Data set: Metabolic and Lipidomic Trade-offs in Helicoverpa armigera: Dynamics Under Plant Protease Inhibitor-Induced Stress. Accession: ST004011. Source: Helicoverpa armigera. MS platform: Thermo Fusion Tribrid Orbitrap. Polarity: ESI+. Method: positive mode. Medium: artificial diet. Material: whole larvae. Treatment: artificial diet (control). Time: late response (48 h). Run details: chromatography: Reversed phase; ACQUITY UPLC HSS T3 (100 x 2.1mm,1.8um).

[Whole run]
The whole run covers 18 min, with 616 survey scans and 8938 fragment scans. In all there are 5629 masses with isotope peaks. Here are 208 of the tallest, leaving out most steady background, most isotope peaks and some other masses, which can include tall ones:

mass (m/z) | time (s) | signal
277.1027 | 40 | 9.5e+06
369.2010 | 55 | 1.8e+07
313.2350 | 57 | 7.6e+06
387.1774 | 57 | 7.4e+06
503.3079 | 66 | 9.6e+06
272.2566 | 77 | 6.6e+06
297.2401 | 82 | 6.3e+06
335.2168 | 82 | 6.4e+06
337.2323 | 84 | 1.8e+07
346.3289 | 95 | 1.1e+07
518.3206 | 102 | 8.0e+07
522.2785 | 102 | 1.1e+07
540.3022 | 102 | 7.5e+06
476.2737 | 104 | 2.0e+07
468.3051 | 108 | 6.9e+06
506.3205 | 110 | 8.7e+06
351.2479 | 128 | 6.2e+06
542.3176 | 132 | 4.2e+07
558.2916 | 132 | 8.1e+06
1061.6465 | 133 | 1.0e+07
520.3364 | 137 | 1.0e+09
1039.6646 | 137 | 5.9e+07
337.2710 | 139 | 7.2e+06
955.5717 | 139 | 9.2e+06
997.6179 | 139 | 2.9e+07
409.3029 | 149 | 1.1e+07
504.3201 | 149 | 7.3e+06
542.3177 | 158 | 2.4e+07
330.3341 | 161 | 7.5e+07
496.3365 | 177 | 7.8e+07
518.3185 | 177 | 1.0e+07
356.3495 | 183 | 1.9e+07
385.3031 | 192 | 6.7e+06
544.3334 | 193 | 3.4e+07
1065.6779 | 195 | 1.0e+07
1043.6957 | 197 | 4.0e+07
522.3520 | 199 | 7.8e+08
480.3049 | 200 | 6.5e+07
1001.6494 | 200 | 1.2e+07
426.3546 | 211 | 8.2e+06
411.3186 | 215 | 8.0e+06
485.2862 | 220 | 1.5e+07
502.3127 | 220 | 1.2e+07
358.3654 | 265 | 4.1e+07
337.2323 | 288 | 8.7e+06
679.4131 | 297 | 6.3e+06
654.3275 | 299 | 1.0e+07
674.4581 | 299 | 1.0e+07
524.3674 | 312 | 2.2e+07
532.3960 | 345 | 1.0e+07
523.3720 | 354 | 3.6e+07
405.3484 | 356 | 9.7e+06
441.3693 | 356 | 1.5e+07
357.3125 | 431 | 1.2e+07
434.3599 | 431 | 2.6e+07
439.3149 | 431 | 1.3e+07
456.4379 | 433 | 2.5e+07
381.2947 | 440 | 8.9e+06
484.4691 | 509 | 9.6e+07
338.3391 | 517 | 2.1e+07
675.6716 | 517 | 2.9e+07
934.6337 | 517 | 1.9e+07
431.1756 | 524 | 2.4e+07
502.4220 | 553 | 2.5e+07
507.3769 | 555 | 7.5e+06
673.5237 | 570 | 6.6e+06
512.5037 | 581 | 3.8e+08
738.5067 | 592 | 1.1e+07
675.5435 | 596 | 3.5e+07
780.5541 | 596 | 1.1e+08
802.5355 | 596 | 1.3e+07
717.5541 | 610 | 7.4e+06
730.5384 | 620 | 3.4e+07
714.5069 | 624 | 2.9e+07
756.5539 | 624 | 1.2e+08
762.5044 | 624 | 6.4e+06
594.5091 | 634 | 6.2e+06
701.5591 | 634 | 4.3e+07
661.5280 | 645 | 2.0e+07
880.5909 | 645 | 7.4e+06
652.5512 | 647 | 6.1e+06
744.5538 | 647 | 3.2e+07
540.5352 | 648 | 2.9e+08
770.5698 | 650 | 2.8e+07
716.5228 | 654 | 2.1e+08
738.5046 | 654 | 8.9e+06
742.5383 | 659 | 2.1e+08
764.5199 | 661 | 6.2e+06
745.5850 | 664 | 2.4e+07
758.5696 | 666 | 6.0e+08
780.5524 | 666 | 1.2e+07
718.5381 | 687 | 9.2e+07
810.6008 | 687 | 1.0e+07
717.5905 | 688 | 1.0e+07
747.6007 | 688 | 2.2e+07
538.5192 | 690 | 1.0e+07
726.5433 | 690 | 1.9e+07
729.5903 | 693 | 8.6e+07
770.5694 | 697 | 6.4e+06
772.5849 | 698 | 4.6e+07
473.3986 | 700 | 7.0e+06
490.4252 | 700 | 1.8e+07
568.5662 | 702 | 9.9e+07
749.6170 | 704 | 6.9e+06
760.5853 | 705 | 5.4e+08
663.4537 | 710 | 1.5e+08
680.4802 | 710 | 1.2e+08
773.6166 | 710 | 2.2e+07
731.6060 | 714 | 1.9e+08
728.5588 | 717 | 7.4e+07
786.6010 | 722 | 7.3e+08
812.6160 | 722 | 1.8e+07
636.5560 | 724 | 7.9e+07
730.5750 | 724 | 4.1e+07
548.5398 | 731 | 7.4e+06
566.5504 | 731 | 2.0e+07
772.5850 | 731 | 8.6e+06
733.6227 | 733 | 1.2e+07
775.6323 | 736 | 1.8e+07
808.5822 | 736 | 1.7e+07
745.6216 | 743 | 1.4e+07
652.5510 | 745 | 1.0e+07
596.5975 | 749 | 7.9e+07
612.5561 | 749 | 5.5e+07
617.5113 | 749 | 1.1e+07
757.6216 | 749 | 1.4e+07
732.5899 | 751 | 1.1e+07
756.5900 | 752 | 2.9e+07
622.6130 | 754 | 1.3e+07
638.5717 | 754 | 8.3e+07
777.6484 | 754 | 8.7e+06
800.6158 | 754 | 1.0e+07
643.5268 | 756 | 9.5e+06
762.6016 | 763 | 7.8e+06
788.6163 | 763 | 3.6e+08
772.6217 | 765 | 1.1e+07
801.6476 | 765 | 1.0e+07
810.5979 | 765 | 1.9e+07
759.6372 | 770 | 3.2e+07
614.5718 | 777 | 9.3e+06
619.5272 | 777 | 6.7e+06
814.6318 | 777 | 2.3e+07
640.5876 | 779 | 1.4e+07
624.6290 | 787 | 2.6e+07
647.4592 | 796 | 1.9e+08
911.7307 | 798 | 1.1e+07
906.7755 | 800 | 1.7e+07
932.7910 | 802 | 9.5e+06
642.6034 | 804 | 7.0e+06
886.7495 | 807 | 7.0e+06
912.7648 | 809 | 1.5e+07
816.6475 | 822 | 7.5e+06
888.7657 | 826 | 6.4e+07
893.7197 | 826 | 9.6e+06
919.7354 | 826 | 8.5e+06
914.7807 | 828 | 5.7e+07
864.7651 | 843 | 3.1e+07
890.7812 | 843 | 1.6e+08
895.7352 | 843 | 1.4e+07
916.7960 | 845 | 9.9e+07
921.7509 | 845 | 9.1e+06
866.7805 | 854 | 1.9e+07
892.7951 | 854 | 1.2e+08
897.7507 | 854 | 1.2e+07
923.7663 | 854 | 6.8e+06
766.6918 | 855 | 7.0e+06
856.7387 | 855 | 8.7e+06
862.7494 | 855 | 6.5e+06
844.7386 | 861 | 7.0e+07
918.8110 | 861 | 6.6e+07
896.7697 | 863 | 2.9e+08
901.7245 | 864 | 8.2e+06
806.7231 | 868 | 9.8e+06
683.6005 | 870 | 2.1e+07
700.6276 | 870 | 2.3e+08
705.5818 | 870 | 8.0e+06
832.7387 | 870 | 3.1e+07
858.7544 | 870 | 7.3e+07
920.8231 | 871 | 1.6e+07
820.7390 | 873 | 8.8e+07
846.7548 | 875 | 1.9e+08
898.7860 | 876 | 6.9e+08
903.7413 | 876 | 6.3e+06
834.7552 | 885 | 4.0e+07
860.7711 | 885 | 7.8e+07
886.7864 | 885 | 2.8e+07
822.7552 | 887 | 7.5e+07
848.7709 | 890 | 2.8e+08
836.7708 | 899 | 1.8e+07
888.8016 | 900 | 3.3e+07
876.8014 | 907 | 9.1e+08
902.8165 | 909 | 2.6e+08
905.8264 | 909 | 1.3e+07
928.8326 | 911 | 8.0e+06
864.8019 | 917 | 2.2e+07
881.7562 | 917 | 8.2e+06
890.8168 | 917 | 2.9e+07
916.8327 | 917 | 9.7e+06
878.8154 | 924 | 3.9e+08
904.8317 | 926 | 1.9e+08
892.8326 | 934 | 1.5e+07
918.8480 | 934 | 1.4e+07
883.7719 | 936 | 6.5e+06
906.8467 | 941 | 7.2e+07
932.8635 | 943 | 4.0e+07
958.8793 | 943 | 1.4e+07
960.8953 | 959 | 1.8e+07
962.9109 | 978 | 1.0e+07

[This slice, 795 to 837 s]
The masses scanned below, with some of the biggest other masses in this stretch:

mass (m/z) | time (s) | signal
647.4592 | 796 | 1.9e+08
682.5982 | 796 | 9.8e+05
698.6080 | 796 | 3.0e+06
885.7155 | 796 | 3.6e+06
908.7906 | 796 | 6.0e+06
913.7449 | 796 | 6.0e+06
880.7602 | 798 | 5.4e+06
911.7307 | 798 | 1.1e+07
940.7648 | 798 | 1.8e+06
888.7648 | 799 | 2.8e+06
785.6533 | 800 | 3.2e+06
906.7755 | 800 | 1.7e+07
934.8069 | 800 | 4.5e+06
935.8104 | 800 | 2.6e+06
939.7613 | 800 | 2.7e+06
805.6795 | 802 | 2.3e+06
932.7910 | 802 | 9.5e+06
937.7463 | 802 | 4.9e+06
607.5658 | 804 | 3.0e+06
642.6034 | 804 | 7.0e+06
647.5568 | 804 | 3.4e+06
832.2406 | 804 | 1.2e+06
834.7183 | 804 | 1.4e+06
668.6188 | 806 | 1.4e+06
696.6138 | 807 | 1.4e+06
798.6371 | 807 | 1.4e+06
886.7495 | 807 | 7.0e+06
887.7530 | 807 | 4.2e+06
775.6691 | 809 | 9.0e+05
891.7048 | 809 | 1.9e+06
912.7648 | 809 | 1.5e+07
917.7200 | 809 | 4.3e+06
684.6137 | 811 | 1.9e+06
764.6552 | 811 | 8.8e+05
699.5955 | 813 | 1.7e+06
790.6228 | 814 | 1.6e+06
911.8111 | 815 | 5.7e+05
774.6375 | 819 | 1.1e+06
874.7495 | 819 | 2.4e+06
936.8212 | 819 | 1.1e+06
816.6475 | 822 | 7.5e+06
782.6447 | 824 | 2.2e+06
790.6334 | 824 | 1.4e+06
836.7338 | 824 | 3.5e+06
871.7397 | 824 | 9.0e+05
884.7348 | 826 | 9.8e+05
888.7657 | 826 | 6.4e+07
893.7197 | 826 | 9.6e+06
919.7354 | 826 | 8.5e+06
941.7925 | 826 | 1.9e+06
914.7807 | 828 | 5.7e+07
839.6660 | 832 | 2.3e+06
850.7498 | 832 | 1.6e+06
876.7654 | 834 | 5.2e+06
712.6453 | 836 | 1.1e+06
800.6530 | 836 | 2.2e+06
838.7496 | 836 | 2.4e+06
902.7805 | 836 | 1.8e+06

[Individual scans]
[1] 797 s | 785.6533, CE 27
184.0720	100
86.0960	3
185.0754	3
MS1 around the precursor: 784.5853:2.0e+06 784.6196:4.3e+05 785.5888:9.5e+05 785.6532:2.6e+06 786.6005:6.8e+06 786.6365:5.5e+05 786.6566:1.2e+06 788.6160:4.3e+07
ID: SM 40:2;O2, C45H89N2O6P, [M+H]+; sphingomyelin by its class-specific fragments.
Peak assignments: 184.0720 C5H15NO4P+

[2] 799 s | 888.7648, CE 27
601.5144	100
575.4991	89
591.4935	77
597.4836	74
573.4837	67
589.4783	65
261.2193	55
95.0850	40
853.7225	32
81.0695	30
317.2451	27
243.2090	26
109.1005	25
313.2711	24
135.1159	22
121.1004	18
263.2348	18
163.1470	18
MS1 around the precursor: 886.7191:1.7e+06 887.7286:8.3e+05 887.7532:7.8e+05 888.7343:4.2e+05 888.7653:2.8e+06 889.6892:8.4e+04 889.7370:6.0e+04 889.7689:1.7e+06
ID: C55H102NO7+; most likely C55H98O7 as [M+NH4]+. No structure assigned. (p = 0.95).
Peak assignments: 81.0695 C6H9+; 95.0850 C7H11+; 109.1005 C8H13+; 121.1004 C9H13+; 135.1159 C10H15+; 163.1470 C12H19+; 243.2090 C18H27+; 261.2193 C18H29O+; 263.2348 C18H31O+; 313.2711 C19H37O3+; 317.2451 C21H33O2+; 573.4837 C37H65O4+; 575.4991 C37H67O4+; 589.4783 C37H65O5+; 591.4935 C37H67O5+; 601.5144 C39H69O4+; 853.7225 C55H97O6+ loss of H2O + NH3

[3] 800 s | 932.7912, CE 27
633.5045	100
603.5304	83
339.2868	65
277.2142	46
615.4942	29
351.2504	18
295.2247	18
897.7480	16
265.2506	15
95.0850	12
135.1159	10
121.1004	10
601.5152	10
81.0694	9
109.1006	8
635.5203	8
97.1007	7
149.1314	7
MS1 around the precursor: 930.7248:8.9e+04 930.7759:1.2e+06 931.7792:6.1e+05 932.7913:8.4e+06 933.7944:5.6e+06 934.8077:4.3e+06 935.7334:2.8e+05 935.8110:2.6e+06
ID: Ion formula probably C57H106NO8+.
Peak assignments: 81.0694 C6H9+; 95.0850 C7H11+; 97.1007 C7H13+; 109.1006 C8H13+; 121.1004 C9H13+; 135.1159 C10H15+; 149.1314 C11H17+; 265.2506 C18H33O+; 277.2142 C18H29O2+; 295.2247 C18H31O3+; 339.2868 C21H39O3+; 351.2504 C21H35O4+; 601.5152 C39H69O4+; 603.5304 C39H71O4+; 615.4942 C39H67O5+; 633.5045 C39H69O6+; 635.5203 C39H71O6+; 897.7480 C57H101O7+ loss of H2O + NH3

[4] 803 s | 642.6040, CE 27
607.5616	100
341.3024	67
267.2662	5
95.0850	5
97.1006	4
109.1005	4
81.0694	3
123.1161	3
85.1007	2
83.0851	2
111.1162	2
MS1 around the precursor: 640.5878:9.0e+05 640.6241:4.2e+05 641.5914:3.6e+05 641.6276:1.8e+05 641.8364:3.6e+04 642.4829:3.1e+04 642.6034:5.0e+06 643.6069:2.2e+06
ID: Level 3: DG 18:0_18:0 | C39H76O5 | [M+NH4]+.
Peak assignments: 95.0850 C7H11+; 97.1006 C7H13+; 267.2662 C18H35O+; 341.3024 C21H41O3+; 607.5616 C39H75O4+ loss of H2O + NH3

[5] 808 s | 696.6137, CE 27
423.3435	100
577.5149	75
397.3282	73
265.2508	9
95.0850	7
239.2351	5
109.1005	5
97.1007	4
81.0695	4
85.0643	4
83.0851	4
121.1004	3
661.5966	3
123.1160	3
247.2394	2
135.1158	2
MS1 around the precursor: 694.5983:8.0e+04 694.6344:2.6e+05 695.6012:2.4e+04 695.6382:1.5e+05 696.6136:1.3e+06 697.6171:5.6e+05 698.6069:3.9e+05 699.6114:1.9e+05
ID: C42H82NO6+; most likely C42H78O6 as [M+NH4]+. No structure assigned. (p = 0.97). Class: Glycerolipids.
Peak assignments: 81.0695 C6H9+; 95.0850 C7H11+; 97.1007 C7H13+; 109.1005 C8H13+; 239.2351 C16H31O+; 265.2508 C18H33O+; 397.3282 C24H45O4+; 423.3435 C26H47O4+; 577.5149 C37H69O4+

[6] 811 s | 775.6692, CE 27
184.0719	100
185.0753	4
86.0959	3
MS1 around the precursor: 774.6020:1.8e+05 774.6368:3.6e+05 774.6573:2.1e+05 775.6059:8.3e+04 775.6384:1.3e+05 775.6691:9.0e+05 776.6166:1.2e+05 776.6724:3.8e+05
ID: sphingomyelin; SM 39:0;O2; C44H91N2O6P; [M+H]+.
Peak assignments: 184.0719 C5H15NO4P+

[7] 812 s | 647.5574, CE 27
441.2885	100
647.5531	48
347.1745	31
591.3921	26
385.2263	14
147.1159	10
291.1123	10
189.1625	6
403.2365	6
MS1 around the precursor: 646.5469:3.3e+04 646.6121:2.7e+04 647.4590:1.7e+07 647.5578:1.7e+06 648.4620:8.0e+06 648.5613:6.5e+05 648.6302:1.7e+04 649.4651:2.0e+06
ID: Elutes with scan 4, and together they fit one molecule, C39H76O5, as [M+NH4]+ there and [M+Na]+ here. That would make the ion C39H76NaO5+.

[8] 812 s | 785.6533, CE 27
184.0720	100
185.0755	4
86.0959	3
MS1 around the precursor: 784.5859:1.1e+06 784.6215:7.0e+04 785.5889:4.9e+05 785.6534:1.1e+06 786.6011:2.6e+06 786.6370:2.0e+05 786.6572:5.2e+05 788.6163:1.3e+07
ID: Probably SM 40:2;O2, C45H89N2O6P, as [M+H]+. (p = 0.89).
Peak assignments: 184.0720 C5H15NO4P+

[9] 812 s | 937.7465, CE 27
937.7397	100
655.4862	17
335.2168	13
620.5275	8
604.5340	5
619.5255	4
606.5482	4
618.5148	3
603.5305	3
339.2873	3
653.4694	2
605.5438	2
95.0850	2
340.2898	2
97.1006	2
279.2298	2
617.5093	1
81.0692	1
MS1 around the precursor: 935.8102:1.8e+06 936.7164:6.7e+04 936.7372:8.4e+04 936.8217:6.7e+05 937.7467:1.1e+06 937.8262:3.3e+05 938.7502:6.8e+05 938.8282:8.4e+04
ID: Ion formula probably C57H102NaO8+.
Peak assignments: 81.0692 C6H9+; 95.0850 C7H11+; 97.1006 C7H13+; 653.4694 C39H66NaO6+; 937.7397 C57H102NaO8+ (precursor)

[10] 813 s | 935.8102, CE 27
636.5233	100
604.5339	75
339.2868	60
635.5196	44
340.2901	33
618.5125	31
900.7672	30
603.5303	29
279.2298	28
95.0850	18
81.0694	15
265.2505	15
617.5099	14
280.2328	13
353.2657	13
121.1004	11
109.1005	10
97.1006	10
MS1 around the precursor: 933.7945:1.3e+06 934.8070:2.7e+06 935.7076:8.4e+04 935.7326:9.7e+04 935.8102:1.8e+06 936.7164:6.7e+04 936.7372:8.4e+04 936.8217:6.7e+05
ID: Ion formula probably C57H108NO8+. The selected precursor is its M+1 isotope peak. (p = 0.86)

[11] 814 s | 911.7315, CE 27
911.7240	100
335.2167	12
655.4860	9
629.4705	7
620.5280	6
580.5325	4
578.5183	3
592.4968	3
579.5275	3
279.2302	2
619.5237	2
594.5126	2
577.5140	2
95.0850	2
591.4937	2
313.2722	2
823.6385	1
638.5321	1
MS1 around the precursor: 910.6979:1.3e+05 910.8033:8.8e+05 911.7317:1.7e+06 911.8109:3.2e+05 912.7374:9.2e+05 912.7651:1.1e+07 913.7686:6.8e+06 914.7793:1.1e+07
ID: Ion formula probably C55H100NaO8+.
Peak assignments: 95.0850 C7H11+; 279.2302 C18H31O2+; 313.2722 C19H37O3+; 655.4860 C39H68NaO6+; 823.6385 C50H88NaO7+ loss of C5H12O; 911.7240 C55H100NaO8+ (precursor)

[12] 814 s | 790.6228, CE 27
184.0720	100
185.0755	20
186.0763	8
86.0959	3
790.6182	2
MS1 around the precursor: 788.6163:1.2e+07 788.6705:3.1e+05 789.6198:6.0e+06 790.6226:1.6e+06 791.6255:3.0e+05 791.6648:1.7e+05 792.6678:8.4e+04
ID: Probably PC 36:1, C44H86NO8P, as [M+H]+. The selected precursor is its M+2 isotope peak. (p = 0.77)

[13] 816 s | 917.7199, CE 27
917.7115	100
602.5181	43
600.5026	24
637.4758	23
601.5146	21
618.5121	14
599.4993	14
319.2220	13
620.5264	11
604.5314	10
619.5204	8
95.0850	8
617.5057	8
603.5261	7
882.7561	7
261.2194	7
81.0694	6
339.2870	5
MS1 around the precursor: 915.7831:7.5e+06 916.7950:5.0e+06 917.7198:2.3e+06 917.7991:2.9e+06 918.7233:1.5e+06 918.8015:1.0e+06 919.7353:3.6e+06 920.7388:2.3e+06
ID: Ion formula probably C57H98NaO7+. The spectrum may be mixed.
Peak assignments: 81.0694 C6H9+; 95.0850 C7H11+; 319.2220 C18H32NaO3+; 917.7115 C57H98NaO7+ (precursor)

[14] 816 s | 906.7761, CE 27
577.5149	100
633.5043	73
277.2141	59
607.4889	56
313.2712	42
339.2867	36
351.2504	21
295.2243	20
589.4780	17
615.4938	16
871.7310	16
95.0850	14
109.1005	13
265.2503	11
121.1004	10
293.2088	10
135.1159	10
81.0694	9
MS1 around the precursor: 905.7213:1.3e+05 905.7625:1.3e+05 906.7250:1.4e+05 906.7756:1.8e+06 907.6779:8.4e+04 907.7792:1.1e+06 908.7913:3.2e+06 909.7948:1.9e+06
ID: Ion formula probably C55H104NO8+.
Peak assignments: 81.0694 C6H9+; 95.0850 C7H11+; 109.1005 C8H13+; 121.1004 C9H13+; 135.1159 C10H15+; 265.2503 C18H33O+; 277.2141 C18H29O2+; 293.2088 C18H29O3+; 295.2243 C18H31O3+; 313.2712 C19H37O3+; 339.2867 C21H39O3+; 351.2504 C21H35O4+; 577.5149 C37H69O4+; 589.4780 C37H65O5+; 607.4889 C37H67O6+; 633.5043 C39H69O6+; 871.7310 C55H99O7+ loss of H2O + NH3

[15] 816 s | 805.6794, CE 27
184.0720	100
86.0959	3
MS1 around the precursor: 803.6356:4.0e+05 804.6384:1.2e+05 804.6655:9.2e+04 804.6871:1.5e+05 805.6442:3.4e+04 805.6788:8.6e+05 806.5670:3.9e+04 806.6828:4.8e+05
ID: C45H94N2O7P+; most likely C45H93N2O7P as [M+H]+. No structure assigned. (p = 0.84).
Peak assignments: 184.0720 C5H15NO4P+

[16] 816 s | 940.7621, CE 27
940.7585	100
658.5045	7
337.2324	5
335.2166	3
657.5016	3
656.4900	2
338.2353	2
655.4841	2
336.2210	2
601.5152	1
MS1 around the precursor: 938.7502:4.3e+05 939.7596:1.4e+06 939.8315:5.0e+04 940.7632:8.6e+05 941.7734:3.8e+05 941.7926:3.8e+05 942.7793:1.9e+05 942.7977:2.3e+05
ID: Ion formula probably C57H104NaO8+.

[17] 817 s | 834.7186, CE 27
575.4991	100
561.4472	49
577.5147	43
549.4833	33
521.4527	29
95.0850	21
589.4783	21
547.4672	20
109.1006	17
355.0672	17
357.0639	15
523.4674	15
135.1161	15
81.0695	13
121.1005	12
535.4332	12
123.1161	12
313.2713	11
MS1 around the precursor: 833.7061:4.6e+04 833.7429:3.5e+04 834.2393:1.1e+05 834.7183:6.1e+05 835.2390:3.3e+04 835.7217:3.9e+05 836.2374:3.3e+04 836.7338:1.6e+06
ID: Ion formula probably C51H96NO7+.
Peak assignments: 81.0695 C6H9+; 95.0850 C7H11+; 109.1006 C8H13+; 121.1005 C9H13+; 123.1161 C9H15+; 135.1161 C10H15+; 313.2713 C19H37O3+; 521.4527 C33H61O4+; 523.4674 C33H63O4+; 535.4332 C33H59O5+; 547.4672 C35H63O4+; 549.4833 C35H65O4+; 561.4472 C35H61O5+; 575.4991 C37H67O4+; 577.5147 C37H69O4+; 589.4783 C37H65O5+

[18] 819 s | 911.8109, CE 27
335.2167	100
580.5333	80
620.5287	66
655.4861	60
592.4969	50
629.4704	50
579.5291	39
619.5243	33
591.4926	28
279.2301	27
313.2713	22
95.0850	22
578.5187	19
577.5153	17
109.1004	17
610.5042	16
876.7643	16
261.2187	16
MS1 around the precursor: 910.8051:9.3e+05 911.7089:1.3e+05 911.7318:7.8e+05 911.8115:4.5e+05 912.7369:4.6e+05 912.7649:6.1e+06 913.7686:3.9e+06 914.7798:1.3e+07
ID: Low-mass fragments fit 109.1004 C8H13+, 95.0850 C7H11+. Formula: undetermined. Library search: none. The spectrum may be mixed.

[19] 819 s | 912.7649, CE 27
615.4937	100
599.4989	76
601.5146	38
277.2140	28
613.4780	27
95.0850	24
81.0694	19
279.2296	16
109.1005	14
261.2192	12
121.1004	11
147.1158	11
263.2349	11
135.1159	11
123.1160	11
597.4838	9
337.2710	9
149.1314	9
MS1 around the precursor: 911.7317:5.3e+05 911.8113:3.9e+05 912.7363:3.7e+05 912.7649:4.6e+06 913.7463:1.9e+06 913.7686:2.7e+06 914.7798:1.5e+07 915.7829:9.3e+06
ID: Ion formula probably C57H102NO7+.
Peak assignments: 81.0694 C6H9+; 95.0850 C7H11+; 109.1005 C8H13+; 121.1004 C9H13+; 123.1160 C9H15+; 135.1159 C10H15+; 147.1158 C11H15+; 149.1314 C11H17+; 261.2192 C18H29O+; 263.2349 C18H31O+; 277.2140 C18H29O2+; 279.2296 C18H31O2+; 337.2710 C21H37O3+; 597.4838 C39H65O4+; 599.4989 C39H67O4+; 601.5146 C39H69O4+; 613.4780 C39H65O5+; 615.4937 C39H67O5+

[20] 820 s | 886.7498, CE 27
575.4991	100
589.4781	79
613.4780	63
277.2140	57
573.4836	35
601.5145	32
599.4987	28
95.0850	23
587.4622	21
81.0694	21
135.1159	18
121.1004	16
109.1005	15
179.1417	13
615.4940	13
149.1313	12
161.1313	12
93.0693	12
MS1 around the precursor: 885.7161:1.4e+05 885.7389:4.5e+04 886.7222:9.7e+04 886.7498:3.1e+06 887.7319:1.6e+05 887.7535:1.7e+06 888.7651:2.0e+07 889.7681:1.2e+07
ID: Ion formula probably C55H100NO7+.
Peak assignments: 81.0694 C6H9+; 93.0693 C7H9+; 95.0850 C7H11+; 109.1005 C8H13+; 121.1004 C9H13+; 135.1159 C10H15+; 149.1313 C11H17+; 161.1313 C12H17+; 179.1417 C12H19O+; 277.2140 C18H29O2+; 573.4836 C37H65O4+; 575.4991 C37H67O4+; 587.4622 C37H63O5+; 589.4781 C37H65O5+; 599.4987 C39H67O4+; 601.5145 C39H69O4+; 613.4780 C39H65O5+; 615.4940 C39H67O5+

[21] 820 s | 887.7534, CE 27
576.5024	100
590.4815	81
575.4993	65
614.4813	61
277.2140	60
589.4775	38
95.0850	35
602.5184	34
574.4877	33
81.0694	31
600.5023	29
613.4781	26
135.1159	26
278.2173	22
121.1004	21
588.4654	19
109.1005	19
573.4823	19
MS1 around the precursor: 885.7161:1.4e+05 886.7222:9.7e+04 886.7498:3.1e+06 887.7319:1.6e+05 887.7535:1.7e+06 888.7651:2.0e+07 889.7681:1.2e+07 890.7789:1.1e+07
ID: Composition C55H100NO7+; not identified further. The selected precursor is its M+1 isotope peak. (p = 0.94)

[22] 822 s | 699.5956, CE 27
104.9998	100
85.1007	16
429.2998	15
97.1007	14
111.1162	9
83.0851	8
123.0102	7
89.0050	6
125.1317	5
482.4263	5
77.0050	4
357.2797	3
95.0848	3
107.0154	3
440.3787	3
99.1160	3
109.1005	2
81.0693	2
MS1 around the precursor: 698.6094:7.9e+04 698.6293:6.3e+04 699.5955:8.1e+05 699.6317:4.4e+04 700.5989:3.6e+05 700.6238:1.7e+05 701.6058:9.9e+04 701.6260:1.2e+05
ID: Ion formula probably C42H83O5S+. (p = 0.58).
Structure candidates for C42H82O5S [M+H]+, most likely first: octadecyl 3-(3-octadecoxy-3-oxopropyl)sulfinylpropanoate, CCCCCCCCCCCCCCCCCCOC(=O)CCS(=O)CCC(=O)OCCCCCCCCCCCCCCCCCC (0.23); CC(C)CCCCCCCCCCCCCCCOC(=O)CC[S+]([O-])CCC(=O)OCCCCCCCCCCCCCCCC(C)C (in silico) (0.03); something else (0.74)
Peak assignments: 83.0851 C6H11+; 85.1007 C6H13+; 89.0050 C3H5OS+; 97.1007 C7H13+; 104.9998 C3H5O2S+; 111.1162 C8H15+; 123.0102 C3H7O3S+; 125.1317 C9H17+; 429.2998 C24H45O4S+

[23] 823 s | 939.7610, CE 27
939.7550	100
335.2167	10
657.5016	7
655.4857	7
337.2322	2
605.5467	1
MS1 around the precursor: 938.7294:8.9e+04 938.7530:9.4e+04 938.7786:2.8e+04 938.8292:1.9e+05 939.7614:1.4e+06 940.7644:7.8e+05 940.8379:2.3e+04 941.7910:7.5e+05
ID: Ion formula probably C57H104NaO8+.
Peak assignments: 337.2322 C18H34NaO4+; 655.4857 C39H68NaO6+; 939.7550 C57H104NaO8+ (precursor)

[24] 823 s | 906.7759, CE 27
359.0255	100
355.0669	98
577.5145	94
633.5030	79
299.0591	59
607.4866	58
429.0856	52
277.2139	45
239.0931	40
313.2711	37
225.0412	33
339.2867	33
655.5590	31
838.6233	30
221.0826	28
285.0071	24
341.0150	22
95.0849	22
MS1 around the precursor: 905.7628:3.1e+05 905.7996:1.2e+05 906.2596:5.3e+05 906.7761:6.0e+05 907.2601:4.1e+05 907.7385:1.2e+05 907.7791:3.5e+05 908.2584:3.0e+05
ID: Low-mass fragments fit 95.0849 C7H11+. Formula: undetermined. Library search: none. The spectrum may be mixed.

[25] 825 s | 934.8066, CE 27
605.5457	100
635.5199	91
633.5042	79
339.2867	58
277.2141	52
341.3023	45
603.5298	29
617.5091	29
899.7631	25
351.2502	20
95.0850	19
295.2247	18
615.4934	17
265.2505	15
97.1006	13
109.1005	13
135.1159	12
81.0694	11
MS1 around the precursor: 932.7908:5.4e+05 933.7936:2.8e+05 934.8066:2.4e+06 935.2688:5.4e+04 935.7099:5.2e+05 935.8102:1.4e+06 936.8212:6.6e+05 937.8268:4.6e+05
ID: Ion formula probably C57H108NO8+.
Peak assignments: 81.0694 C6H9+; 95.0850 C7H11+; 97.1006 C7H13+; 109.1005 C8H13+; 135.1159 C10H15+; 265.2505 C18H33O+; 277.2141 C18H29O2+; 295.2247 C18H31O3+; 339.2867 C21H39O3+; 341.3023 C21H41O3+; 351.2502 C21H35O4+; 603.5298 C39H71O4+; 605.5457 C39H73O4+; 617.5091 C39H69O5+; 633.5042 C39H69O6+; 635.5199 C39H71O6+; 899.7631 C57H103O7+ loss of H2O + NH3

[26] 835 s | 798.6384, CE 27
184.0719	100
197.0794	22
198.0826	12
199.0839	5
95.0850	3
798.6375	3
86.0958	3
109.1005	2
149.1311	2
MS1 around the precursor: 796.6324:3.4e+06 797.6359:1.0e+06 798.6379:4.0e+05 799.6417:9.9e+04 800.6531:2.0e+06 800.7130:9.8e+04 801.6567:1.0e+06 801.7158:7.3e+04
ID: Lipid: PC O-38:3 (C46H88NO7P, [M+H]+). Only the total of carbons and double bonds is known.
Peak assignments: 184.0719 C5H15NO4P+; 197.0794 C10H13O4+; 798.6375 C46H89NO7P+ (precursor)

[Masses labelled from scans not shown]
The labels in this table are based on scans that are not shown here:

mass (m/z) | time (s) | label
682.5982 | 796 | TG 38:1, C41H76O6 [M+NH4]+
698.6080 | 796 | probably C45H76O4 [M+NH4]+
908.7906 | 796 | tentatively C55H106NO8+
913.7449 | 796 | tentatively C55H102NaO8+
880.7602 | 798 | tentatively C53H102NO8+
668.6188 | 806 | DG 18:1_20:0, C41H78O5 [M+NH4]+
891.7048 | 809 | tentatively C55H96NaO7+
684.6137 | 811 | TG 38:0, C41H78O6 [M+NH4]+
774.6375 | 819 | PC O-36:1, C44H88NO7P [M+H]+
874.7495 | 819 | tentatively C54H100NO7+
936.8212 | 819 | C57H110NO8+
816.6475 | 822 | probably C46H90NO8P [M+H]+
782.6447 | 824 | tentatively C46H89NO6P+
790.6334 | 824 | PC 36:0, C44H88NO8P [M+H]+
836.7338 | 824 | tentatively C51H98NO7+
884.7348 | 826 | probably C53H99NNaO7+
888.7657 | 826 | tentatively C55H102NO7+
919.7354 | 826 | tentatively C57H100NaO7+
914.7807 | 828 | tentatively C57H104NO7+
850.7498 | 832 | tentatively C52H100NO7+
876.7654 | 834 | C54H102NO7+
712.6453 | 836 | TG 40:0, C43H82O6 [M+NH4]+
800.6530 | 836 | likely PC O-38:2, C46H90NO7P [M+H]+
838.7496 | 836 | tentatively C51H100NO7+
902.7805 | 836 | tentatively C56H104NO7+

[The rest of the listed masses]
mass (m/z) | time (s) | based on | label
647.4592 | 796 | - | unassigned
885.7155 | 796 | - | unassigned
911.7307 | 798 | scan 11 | tentatively C55H100NaO8+
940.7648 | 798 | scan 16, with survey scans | probably an isotope peak of 939.7613
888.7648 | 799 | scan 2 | probably C55H98O7 [M+NH4]+
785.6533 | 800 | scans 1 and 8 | SM 40:2;O2, C45H89N2O6P [M+H]+
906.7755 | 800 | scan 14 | tentatively C55H104NO8+
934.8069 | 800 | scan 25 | tentatively C57H108NO8+
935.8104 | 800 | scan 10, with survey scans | probably an isotope peak of 934.8069
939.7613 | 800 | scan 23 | tentatively C57H104NaO8+
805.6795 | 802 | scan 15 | probably C45H93N2O7P [M+H]+
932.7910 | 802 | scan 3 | tentatively C57H106NO8+
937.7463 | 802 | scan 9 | tentatively C57H102NaO8+
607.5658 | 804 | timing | probably [M+H-H2O]+ of the molecule that gives 642.6034 (DG 18:0_18:0)
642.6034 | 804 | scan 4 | DG 18:0_18:0, C39H76O5 [M+NH4]+
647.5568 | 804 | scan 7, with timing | probably [M+Na]+ of the molecule that gives 642.6034 (DG 18:0_18:0)
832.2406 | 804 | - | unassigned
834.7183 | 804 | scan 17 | tentatively C51H96NO7+
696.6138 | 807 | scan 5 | probably C42H78O6 [M+NH4]+
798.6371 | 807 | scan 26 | PC O-38:3, C46H88NO7P [M+H]+
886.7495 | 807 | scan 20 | tentatively C55H100NO7+
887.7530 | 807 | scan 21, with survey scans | probably an isotope peak of 886.7495
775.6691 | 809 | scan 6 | SM 39:0;O2, C44H91N2O6P [M+H]+
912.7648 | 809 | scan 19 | tentatively C57H102NO7+
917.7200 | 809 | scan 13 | tentatively C57H98NaO7+ (the spectrum may be mixed)
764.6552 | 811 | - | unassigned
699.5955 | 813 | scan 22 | tentatively C42H83O5S+
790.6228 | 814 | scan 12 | perhaps an isotope peak of C44H87NO8P+
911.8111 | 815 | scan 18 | unassigned
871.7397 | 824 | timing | probably [M+H]+ of the molecule that gives 888.7657 (tentatively C55H98O7)
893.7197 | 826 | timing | probably [M+Na]+ of the molecule that gives 888.7657 (tentatively C55H98O7)
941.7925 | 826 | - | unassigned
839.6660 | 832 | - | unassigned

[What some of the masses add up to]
- At 804 s, 3 masses probably come from one molecule, DG 18:0_18:0 (C39H76O5): 642.6034 [M+NH4]+, 647.5568 [M+Na]+ and 607.5658 [M+H-H2O]+.
- At 826 s, 3 masses probably come from one molecule, C55H98O7: 888.7657 [M+NH4]+, 871.7397 [M+H]+ and 893.7197 [M+Na]+.